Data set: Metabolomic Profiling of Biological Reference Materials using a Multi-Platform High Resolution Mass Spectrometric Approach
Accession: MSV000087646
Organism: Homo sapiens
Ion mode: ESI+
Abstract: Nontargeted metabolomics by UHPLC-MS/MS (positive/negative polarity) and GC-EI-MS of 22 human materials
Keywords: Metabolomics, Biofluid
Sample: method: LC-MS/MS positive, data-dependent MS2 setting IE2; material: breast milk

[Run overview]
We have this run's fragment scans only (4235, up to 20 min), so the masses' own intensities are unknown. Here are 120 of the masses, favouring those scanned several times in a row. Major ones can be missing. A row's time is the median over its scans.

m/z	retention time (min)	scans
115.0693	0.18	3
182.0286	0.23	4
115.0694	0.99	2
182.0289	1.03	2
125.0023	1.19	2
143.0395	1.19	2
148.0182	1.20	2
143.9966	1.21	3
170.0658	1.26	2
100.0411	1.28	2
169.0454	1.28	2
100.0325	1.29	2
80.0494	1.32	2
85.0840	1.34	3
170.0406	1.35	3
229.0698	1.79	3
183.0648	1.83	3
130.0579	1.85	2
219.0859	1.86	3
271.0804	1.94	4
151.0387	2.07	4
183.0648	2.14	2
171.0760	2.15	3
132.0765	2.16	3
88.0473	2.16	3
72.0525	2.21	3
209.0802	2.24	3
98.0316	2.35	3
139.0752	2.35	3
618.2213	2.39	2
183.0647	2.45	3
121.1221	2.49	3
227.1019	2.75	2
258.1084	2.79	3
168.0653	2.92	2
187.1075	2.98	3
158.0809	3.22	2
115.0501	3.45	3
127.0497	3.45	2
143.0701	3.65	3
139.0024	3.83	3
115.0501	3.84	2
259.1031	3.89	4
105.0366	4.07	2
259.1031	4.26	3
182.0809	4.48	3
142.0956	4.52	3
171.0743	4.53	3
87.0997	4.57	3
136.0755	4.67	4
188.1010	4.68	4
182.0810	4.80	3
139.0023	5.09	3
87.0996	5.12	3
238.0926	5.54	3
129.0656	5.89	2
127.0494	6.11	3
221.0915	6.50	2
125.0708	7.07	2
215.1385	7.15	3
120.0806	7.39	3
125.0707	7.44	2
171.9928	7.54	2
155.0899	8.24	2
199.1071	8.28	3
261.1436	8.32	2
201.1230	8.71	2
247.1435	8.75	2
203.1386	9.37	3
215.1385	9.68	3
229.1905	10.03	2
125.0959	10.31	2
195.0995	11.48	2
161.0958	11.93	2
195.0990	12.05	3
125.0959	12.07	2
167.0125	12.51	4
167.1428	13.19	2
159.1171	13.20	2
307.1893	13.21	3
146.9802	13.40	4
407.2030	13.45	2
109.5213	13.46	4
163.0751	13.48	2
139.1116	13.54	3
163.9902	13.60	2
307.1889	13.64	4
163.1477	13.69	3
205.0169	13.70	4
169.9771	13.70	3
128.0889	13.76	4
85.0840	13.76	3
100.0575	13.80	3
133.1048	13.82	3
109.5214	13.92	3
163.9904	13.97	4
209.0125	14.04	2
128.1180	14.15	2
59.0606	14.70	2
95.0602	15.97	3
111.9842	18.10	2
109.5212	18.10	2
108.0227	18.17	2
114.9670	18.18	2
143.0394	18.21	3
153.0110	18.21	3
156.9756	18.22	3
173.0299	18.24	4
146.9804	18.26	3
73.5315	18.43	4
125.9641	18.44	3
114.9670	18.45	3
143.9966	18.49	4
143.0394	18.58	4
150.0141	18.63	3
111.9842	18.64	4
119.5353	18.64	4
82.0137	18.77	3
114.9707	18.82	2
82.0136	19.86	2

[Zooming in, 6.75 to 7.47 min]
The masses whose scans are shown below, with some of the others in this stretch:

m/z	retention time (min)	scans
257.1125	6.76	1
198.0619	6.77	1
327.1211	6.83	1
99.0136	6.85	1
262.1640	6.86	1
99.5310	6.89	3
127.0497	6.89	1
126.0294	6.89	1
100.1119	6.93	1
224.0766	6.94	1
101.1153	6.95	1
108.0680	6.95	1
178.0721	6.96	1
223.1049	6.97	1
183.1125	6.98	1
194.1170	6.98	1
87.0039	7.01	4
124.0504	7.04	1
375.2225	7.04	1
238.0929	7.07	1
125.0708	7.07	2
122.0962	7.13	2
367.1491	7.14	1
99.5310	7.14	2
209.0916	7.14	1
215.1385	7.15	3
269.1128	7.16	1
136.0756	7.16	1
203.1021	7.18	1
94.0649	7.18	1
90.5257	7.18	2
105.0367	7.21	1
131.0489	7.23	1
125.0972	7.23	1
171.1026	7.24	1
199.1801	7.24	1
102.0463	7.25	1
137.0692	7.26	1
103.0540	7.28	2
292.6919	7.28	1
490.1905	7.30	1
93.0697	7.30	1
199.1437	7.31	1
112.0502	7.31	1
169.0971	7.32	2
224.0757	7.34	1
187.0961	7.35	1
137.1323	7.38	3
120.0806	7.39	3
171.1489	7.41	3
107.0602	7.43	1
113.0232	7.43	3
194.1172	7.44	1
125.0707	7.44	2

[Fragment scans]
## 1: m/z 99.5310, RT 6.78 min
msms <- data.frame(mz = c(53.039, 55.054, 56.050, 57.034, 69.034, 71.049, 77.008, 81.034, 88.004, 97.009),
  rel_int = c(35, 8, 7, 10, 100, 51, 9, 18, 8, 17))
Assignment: Unassigned.

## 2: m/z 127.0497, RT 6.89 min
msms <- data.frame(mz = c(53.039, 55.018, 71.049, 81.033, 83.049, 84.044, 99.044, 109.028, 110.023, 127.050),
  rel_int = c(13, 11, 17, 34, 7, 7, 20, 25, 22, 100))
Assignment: C5H7N2O2+; most likely C5H6N2O2 as [M+H]+. No structure assigned.

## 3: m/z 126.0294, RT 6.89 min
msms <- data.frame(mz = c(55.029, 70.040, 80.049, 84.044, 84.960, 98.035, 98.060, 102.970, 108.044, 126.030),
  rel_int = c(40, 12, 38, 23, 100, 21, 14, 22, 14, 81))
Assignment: Best ion formula, uncertain: C4H4N3O2+. The call may need more than this one scan.

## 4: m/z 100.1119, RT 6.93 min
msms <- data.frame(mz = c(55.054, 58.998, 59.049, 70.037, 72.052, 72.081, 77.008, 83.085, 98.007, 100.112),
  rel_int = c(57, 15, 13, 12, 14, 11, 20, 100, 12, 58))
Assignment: [M+H]+ of C6H13N; best candidate, uncertain: Cyclohexylamine, NC1CCCCC1. Estimated probability 0.57. Class: Organonitrogen compounds.
Possible structures for C6H13N [M+H]+ (probability): Cyclohexylamine, NC1CCCCC1: 0.57 | other: 0.43
Annotated peaks: 100.112: precursor | 83.085: C6H11+ (NH3 lost) | 72.081: C4H10N+ (C2H4 lost) | 55.054: C4H7+ (C2H7N lost)

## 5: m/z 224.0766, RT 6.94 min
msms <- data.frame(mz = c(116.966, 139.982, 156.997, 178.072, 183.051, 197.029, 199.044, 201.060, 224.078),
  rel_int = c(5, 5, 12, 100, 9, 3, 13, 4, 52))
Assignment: Losses from the precursor: CH2O2 to 178.072. Candidate ion formulas, none certain: C8H18NO2S2+, score 0.40.

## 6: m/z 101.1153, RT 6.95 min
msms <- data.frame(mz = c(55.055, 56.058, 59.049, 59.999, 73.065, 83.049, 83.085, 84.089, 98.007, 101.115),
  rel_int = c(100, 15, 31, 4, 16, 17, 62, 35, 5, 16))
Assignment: The ion is C6H14N+. Estimated probability 0.98. Class: Organonitrogen compounds. The selected precursor is its M+1 isotope peak.

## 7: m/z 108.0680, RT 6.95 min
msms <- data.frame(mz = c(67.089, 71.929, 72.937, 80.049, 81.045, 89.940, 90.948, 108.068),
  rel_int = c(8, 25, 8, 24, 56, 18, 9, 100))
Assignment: Small ions: 81.045 C4H5N2+, 80.049 C5H6N+.

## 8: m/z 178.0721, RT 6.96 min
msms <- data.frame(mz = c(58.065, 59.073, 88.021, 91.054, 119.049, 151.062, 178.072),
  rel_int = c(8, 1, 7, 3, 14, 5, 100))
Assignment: Best ion formula, uncertain: C7H8N5O+. Another ion of the same compound would help confirm this.

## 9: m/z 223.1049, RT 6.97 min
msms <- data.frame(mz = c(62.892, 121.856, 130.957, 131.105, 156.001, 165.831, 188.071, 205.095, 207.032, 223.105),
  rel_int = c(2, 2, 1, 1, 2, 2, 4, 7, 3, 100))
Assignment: Best ion formula, uncertain: C9H16N2NaO3+. This scan alone may not settle the call.

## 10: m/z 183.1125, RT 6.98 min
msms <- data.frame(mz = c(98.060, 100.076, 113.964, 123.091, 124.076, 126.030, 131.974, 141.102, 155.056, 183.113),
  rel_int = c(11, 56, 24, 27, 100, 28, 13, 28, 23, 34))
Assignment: The ion is C9H15N2O2+. Estimated probability 0.97.
Possible structures for C9H14N2O2 [M+H]+ (probability): CC(=O)NCCCN1CC=CC1=O (in silico): 0.09 | CC#CC(=O)NCCCNC(C)=O (in silico): 0.04 | other: 0.87
Annotated peaks: 183.113: precursor | 141.102: C7H13N2O+ (C2H2O lost) | 124.076: C7H10NO+ (C2H5NO lost) | 123.091: C7H11N2+ (C2H4O2 lost) | 100.076: C5H10NO+ (C4H5NO lost) | 98.060: C5H8NO+ (C4H7NO lost)

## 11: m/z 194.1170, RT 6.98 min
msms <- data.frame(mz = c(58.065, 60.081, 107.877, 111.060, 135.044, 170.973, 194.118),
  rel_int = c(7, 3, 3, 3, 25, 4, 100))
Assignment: [M]+ of C11H16NO2; best candidate, uncertain: (4-carboxyphenyl)methyl-trimethylazanium, C[N+](C)(C)Cc1ccc(C(=O)O)cc1. Estimated probability 0.55.
Possible structures for C11H16NO2 [M]+ (probability): (4-carboxyphenyl)methyl-trimethylazanium, C[N+](C)(C)Cc1ccc(C(=O)O)cc1: 0.55 | (3-carboxyphenyl)methyl-trimethylazanium, C[N+](C)(C)Cc1cccc(C(=O)O)c1: 0.06 | other: 0.39
Annotated peaks: 194.118: precursor | 135.044: C8H7O2+ (C3H9N lost) | 60.081: C3H10N+ | 58.065: C3H8N+

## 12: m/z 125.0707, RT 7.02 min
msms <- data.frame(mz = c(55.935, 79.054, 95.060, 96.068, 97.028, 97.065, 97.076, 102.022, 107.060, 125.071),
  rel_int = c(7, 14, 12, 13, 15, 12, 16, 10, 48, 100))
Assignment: C6H9N2O+; most likely C6H8N2O as [M+H]+. No structure assigned. Estimated probability 0.82.
Possible structures for C6H8N2O [M+H]+ (probability): 2-pyrazin-2-ylethanol, OCCc1cnccn1: 0.29 | 3-(1H-imidazol-5-yl)prop-2-en-1-ol, OCC=Cc1cnc[nH]1: 0.08 | other: 0.63
Annotated peaks: 125.071: precursor | 107.060: C6H7N2+ (H2O lost) | 97.076: C5H9N2+ (CO lost) | 95.060: C5H7N2+ (CH2O lost)

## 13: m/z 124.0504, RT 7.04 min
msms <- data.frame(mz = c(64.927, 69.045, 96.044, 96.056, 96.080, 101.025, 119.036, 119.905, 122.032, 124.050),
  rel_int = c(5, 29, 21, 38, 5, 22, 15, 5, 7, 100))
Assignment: C5H6N3O+; most likely C5H5N3O as [M+H]+. No structure assigned.

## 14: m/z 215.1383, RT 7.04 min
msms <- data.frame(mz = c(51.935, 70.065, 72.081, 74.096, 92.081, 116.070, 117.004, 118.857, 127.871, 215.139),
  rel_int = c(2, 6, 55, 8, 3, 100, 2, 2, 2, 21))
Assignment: Likely Valylproline, CC(C)C(N)C(=O)N1CCCC1C(=O)O or a close isomer (C10H18N2O3, [M+H]+). Estimated probability 0.75.
Annotated peaks: 215.139: precursor | 116.070: C5H10NO2+ (C5H9NO lost) | 74.096: C4H12N+ | 72.081: C4H10N+ | 70.065: C4H8N+

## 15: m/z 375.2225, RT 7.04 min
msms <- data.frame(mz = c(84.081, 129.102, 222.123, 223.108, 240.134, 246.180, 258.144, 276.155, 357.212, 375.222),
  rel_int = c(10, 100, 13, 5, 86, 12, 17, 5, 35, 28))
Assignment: C16H31N4O6+; most likely C16H30N4O6 as [M+H]+. No structure assigned. Estimated probability 1.00. Class: Polypeptides.
Possible structures for C16H30N4O6 [M+H]+ (probability): Glu-Lys-Val, CC(C)C(NC(=O)C(CCCCN)NC(=O)C(N)CCC(=O)O)C(=O)O: 0.47 | other: 0.53
Annotated peaks: 375.222: precursor | 357.212: C16H29N4O5+ (H2O lost) | 276.155: C11H22N3O5+ (C5H9NO lost) | 258.144: C11H20N3O4+ | 246.180: C11H24N3O3+ | 240.134: C11H18N3O3+ | 129.102: C6H13N2O+ | 84.081: C5H10N+

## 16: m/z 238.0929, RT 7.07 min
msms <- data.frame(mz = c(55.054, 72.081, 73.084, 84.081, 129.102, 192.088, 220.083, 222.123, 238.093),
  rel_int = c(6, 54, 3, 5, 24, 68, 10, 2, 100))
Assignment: [M+H]+ of C9H11N5O3; a weak lead is Sepiapterin, CC(O)C(=O)C1=Nc2c([nH]c(N)nc2=O)NC1 or something close to it. Estimated probability 0.60.
Possible structures for C9H11N5O3 [M+H]+ (probability): Sepiapterin, CC(O)C(=O)C1=Nc2c([nH]c(N)nc2=O)NC1: 0.39 | other: 0.61
Annotated peaks: 238.093: precursor | 220.083: C9H10N5O2+ (H2O lost) | 192.088: C8H10N5O+ (CH2O2 lost) | 84.081: C5H10N+ | 55.054: C4H7+

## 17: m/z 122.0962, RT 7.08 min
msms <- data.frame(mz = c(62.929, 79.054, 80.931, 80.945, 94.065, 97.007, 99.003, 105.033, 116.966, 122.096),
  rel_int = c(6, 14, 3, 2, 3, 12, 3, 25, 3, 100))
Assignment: C8H12N+; most likely C8H11N as [M+H]+. No structure assigned.

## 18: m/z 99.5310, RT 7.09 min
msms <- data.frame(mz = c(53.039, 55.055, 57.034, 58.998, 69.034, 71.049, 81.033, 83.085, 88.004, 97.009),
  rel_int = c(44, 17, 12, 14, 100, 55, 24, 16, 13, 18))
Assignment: Not annotated.

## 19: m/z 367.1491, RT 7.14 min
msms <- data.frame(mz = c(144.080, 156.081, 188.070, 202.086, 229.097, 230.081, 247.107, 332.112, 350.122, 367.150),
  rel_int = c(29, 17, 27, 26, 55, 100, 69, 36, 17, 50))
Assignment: Likely 1-beta-D-Glucopyranosyl-L-tryptophan, NC(Cc1cn(C2OC(CO)C(O)C(O)C2O)c2ccccc12)C(=O)O or a close isomer (C17H22N2O7, [M+H]+). Estimated probability 0.74.
Annotated peaks: 367.150: precursor | 350.122: C17H20NO7+ (NH3 lost) | 332.112: C17H18NO6+ (H2O + NH3 lost) | 247.107: C13H15N2O3+ | 230.081: C13H12NO3+ | 229.097: C13H13N2O2+ | 202.086: C12H12NO2+ | 188.070: C11H10NO2+ | 156.081: C11H10N+ | 144.080: C10H10N+

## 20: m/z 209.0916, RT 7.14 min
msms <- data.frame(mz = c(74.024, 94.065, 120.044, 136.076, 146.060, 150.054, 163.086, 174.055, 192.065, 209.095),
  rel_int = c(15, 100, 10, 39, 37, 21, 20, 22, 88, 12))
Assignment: Neutral formula C10H12N2O3 ([M+H]+); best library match Kynurenine, SMILES Nc1ccccc1C(=O)CC(N)C(=O)O.
Annotated peaks: 192.065: C10H10NO3+ (NH3 lost) | 174.055: C10H8NO2+ (H2O + NH3 lost) | 163.086: C9H11N2O+ (CH2O2 lost) | 150.054: C8H8NO2+ (C2H5NO lost) | 146.060: C9H8NO+ (CH5NO2 lost) | 136.076: C8H10NO+ (piece *CC(=O)c1ccccc1N) | 120.044: C7H6NO+ (piece *C(=O)c1ccccc1N) | 94.065: C6H8N+ (piece *c1ccccc1N) | 74.024: C2H4NO2+

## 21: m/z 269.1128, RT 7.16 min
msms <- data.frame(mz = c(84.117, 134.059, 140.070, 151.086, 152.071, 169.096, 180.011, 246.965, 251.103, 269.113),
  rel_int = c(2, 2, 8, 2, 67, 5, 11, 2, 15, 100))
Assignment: C12H17N2O5+; most likely C12H16N2O5 as [M+H]+. No structure assigned. Estimated probability 0.95.
Possible structures for C12H16N2O5 [M+H]+ (probability): Cc1cc(=O)c(O)c(CNC(=O)CCC(=O)O)n1C: 0.28 | Cc1ncc(CO)c(CNC(=O)CCC(=O)O)c1O (in silico): 0.10 | other: 0.62
Annotated peaks: 269.113: precursor | 251.103: C12H15N2O4+ (H2O lost) | 169.096: C8H13N2O2+ | 152.071: C8H10NO2+ | 140.070: C7H10NO2+

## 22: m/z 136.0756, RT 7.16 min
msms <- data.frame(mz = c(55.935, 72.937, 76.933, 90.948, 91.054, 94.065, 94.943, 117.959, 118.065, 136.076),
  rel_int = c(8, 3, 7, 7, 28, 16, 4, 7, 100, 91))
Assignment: The ion is C8H10NO+. May be an in-source fragment. Estimated probability 1.00.
Annotated peaks: 136.076: precursor | 118.065: C8H8N+ (H2O lost) | 94.065: C6H8N+ (C2H2O lost) | 91.054: C7H7+ (CH3NO lost)

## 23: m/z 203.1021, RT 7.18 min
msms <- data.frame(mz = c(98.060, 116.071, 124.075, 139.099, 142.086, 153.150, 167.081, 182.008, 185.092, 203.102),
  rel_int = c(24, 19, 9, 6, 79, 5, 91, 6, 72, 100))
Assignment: The ion is C8H15N2O4+. Estimated probability 0.96.
Annotated peaks: 203.102: precursor | 185.092: C8H13N2O3+ (H2O lost) | 167.081: C8H11N2O2+ (2 H2O lost) | 142.086: C7H12NO2+ (CH3NO2 lost) | 124.075: C7H10NO+ (CH5NO3 lost) | 116.071: C5H10NO2+ (C3H5NO2 lost) | 98.060: C5H8NO+

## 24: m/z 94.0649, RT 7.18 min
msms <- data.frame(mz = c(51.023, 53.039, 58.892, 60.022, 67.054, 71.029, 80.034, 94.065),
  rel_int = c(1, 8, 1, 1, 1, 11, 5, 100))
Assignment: Best ion formula, uncertain: C6H8N+. May be an in-source fragment.

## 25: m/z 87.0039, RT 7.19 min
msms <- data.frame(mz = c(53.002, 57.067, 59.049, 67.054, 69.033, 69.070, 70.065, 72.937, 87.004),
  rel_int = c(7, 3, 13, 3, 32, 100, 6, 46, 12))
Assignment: No confident match or formula.

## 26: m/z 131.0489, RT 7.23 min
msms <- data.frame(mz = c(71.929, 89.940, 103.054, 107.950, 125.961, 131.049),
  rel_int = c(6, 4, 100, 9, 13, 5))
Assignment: The ion is C9H7O+. Estimated probability 1.00.
Annotated peaks: 131.049: precursor | 103.054: C8H7+ (CO lost)

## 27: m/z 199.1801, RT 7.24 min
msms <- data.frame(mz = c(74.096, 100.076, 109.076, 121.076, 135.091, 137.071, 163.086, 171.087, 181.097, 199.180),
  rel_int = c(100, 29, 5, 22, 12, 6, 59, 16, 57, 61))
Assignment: C11H23N2O+; most likely C11H22N2O as [M+H]+. No structure assigned.

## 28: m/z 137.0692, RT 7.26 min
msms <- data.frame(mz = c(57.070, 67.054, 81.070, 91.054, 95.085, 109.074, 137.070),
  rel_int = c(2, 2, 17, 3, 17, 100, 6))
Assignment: Losses from the precursor: CO to 109.074. Small ions: 81.070 C6H9+.

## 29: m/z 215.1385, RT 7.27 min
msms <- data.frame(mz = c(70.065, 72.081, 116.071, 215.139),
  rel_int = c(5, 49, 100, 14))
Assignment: Likely Valylproline, CC(C)C(N)C(=O)N1CCCC1C(=O)O or a close isomer (C10H18N2O3, [M+H]+). Estimated probability 0.77.
Annotated peaks: 215.139: precursor | 116.071: C5H10NO2+ (C5H9NO lost) | 72.081: C4H10N+ | 70.065: C4H8N+

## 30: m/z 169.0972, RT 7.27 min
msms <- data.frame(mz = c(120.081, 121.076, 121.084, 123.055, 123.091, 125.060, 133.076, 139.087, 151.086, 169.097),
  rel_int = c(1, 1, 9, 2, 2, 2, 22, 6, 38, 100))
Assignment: C8H13N2O2+; most likely C8H12N2O2 as [M+H]+. No structure assigned. Estimated probability 0.94.
Possible structures for C8H12N2O2 [M+H]+ (probability): 2-[5-(2-hydroxyethyl)pyrazin-2-yl]ethanol, OCCc1cnc(CCO)cn1: 0.34 | 2-[3-(2-hydroxyethyl)pyrazin-2-yl]ethanol, OCCc1nccnc1CCO: 0.25 | other: 0.41
Annotated peaks: 169.097: precursor | 151.086: C8H11N2O+ (H2O lost) | 139.087: C7H11N2O+ (CH2O lost) | 133.076: C8H9N2+ (2 H2O lost) | 125.060: C7H9O2+ (CH4N2 lost) | 123.091: C7H11N2+ (CH2O2 lost) | 123.055: C6H7N2O+ (C2H6O lost)

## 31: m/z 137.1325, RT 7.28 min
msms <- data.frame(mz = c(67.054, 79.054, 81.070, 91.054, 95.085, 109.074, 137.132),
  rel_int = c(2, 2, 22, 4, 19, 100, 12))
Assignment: The ion is C10H17+. Much of the strong signal is not assigned to this ion.

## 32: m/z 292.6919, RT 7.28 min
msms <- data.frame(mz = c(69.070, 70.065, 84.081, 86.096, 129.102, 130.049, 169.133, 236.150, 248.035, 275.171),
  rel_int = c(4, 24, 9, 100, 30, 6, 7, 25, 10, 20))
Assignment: Small ions: 86.096 C5H12N+, 84.081 C5H10N+, 70.065 C4H8N+. Commonly read as 86.096 (leucine or isoleucine immonium), 70.065 (proline immonium), though other structures fit.

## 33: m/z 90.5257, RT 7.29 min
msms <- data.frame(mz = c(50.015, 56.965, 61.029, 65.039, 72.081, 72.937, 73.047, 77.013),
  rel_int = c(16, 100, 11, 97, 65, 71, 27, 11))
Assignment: Not annotated.

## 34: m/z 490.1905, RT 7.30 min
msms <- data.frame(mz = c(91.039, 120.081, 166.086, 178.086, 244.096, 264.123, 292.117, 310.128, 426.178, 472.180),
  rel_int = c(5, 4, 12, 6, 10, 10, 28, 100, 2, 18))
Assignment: The ion is C21H32NO12+. Estimated probability 1.00.
Annotated peaks: 472.180: C21H30NO11+ (H2O lost) | 310.128: C15H20NO6+ | 292.117: C15H18NO5+ | 264.123: C14H18NO4+ | 244.096: C14H14NO3+ | 178.086: C10H12NO2+ | 166.086: C9H12NO2+ | 91.039: C3H7O3+

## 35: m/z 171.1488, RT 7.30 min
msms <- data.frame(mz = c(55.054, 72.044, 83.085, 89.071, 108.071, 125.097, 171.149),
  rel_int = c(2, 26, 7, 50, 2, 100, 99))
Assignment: C9H19N2O+; most likely C9H18N2O as [M+H]+. No structure assigned.

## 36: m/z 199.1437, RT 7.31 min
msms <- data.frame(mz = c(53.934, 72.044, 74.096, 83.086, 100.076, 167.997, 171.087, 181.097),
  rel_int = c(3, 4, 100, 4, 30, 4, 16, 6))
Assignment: The ion is C10H19N2O2+. Estimated probability 0.95.
Annotated peaks: 100.076: C5H10NO+ (C5H9NO lost) | 74.096: C4H12N+

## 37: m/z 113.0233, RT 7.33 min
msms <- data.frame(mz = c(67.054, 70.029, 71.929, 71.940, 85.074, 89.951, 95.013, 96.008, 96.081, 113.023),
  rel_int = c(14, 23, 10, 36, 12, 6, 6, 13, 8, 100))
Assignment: C5H5O3+; most likely C5H4O3 as [M+H]+. No structure assigned.

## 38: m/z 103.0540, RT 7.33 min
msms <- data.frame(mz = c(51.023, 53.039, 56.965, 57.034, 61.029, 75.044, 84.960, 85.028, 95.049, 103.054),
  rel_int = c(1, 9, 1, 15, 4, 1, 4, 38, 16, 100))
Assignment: The ion is C8H7+. This scan alone may not settle the call.

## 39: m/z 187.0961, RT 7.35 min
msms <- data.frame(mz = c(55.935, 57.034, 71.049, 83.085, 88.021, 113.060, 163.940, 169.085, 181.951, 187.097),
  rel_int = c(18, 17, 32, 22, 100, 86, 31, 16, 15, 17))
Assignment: Best ion formula, uncertain: C9H15O4+.

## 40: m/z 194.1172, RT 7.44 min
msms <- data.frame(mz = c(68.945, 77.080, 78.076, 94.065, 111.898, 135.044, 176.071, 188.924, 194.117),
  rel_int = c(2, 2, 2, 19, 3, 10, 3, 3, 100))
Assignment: C11H16NO2+; most likely C11H15NO2 as [M+H]+. No structure assigned. Estimated probability 0.99.
Possible structures for C11H15NO2 [M+H]+ (probability): 4-(Butylamino)benzoic acid, CCCCNc1ccc(C(=O)O)cc1: 0.44 | other: 0.56
Annotated peaks: 194.117: precursor | 135.044: C8H7O2+ (C3H9N lost) | 94.065: C6H8N+

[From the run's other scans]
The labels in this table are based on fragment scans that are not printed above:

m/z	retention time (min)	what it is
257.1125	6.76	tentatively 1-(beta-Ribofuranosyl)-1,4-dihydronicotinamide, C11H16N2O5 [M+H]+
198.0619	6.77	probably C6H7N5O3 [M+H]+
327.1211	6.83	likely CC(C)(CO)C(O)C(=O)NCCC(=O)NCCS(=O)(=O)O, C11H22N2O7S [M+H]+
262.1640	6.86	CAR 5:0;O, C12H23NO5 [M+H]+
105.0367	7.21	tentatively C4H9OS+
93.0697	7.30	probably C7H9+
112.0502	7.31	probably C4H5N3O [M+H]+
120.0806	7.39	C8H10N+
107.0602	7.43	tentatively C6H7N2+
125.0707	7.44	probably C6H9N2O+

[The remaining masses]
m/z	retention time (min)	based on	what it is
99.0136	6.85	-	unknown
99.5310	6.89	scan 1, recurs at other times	unknown (perhaps background, or a peak's tail)
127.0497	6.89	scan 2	probably C5H6N2O2 [M+H]+
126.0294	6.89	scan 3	tentatively C4H4N3O2+
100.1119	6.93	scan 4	tentatively Cyclohexylamine, C6H13N [M+H]+, usually a lab contaminant
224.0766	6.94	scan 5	unknown
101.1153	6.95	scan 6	perhaps an isotope peak of C6H14N+
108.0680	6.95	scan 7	unknown
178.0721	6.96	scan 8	tentatively C7H8N5O+
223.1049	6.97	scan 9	tentatively C9H16N2NaO3+
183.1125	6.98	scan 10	C9H15N2O2+
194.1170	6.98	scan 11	tentatively (4-carboxyphenyl)methyl-trimethylazanium, C11H16NO2 [M]+, usually a lab contaminant
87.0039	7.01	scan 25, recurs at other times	unknown (perhaps background, or a peak's tail)
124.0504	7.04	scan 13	probably C5H5N3O [M+H]+
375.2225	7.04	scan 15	probably C16H30N4O6 [M+H]+
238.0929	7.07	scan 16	tentatively Sepiapterin or an isomer, C9H11N5O3 [M+H]+
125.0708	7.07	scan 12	probably C6H8N2O [M+H]+
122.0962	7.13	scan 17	probably C8H11N [M+H]+
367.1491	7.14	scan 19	likely 1-beta-D-Glucopyranosyl-L-tryptophan or an isomer, C17H22N2O7 [M+H]+
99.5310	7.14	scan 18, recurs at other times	unknown (perhaps background, or a peak's tail)
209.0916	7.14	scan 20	putatively Kynurenine, C10H12N2O3 [M+H]+
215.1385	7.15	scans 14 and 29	likely Valylproline or an isomer, C10H18N2O3 [M+H]+
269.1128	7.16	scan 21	probably C12H16N2O5 [M+H]+
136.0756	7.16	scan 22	C8H10NO+
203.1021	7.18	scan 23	C8H15N2O4+
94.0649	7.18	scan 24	tentatively C6H8N+
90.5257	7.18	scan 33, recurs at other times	unknown (perhaps background, or a peak's tail)
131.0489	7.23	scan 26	C9H7O+
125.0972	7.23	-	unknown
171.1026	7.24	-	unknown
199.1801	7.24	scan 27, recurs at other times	probably C11H22N2O [M+H]+ (perhaps background, or a peak's tail)
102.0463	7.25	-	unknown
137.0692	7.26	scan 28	unknown
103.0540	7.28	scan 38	probably C8H7+
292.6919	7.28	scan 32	unknown
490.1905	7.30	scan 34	C21H32NO12+
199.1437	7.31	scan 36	C10H19N2O2+
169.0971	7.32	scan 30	probably C8H12N2O2 [M+H]+
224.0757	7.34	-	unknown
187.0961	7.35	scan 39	tentatively C9H15O4+
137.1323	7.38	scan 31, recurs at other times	probably C10H17+ (the spectrum may be mixed) (perhaps background, or a peak's tail)
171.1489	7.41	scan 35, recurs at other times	probably C9H18N2O [M+H]+ (perhaps background, or a peak's tail)
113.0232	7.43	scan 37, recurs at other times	probably C5H4O3 [M+H]+ (perhaps background, or a peak's tail)
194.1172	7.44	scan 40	probably C11H15NO2 [M+H]+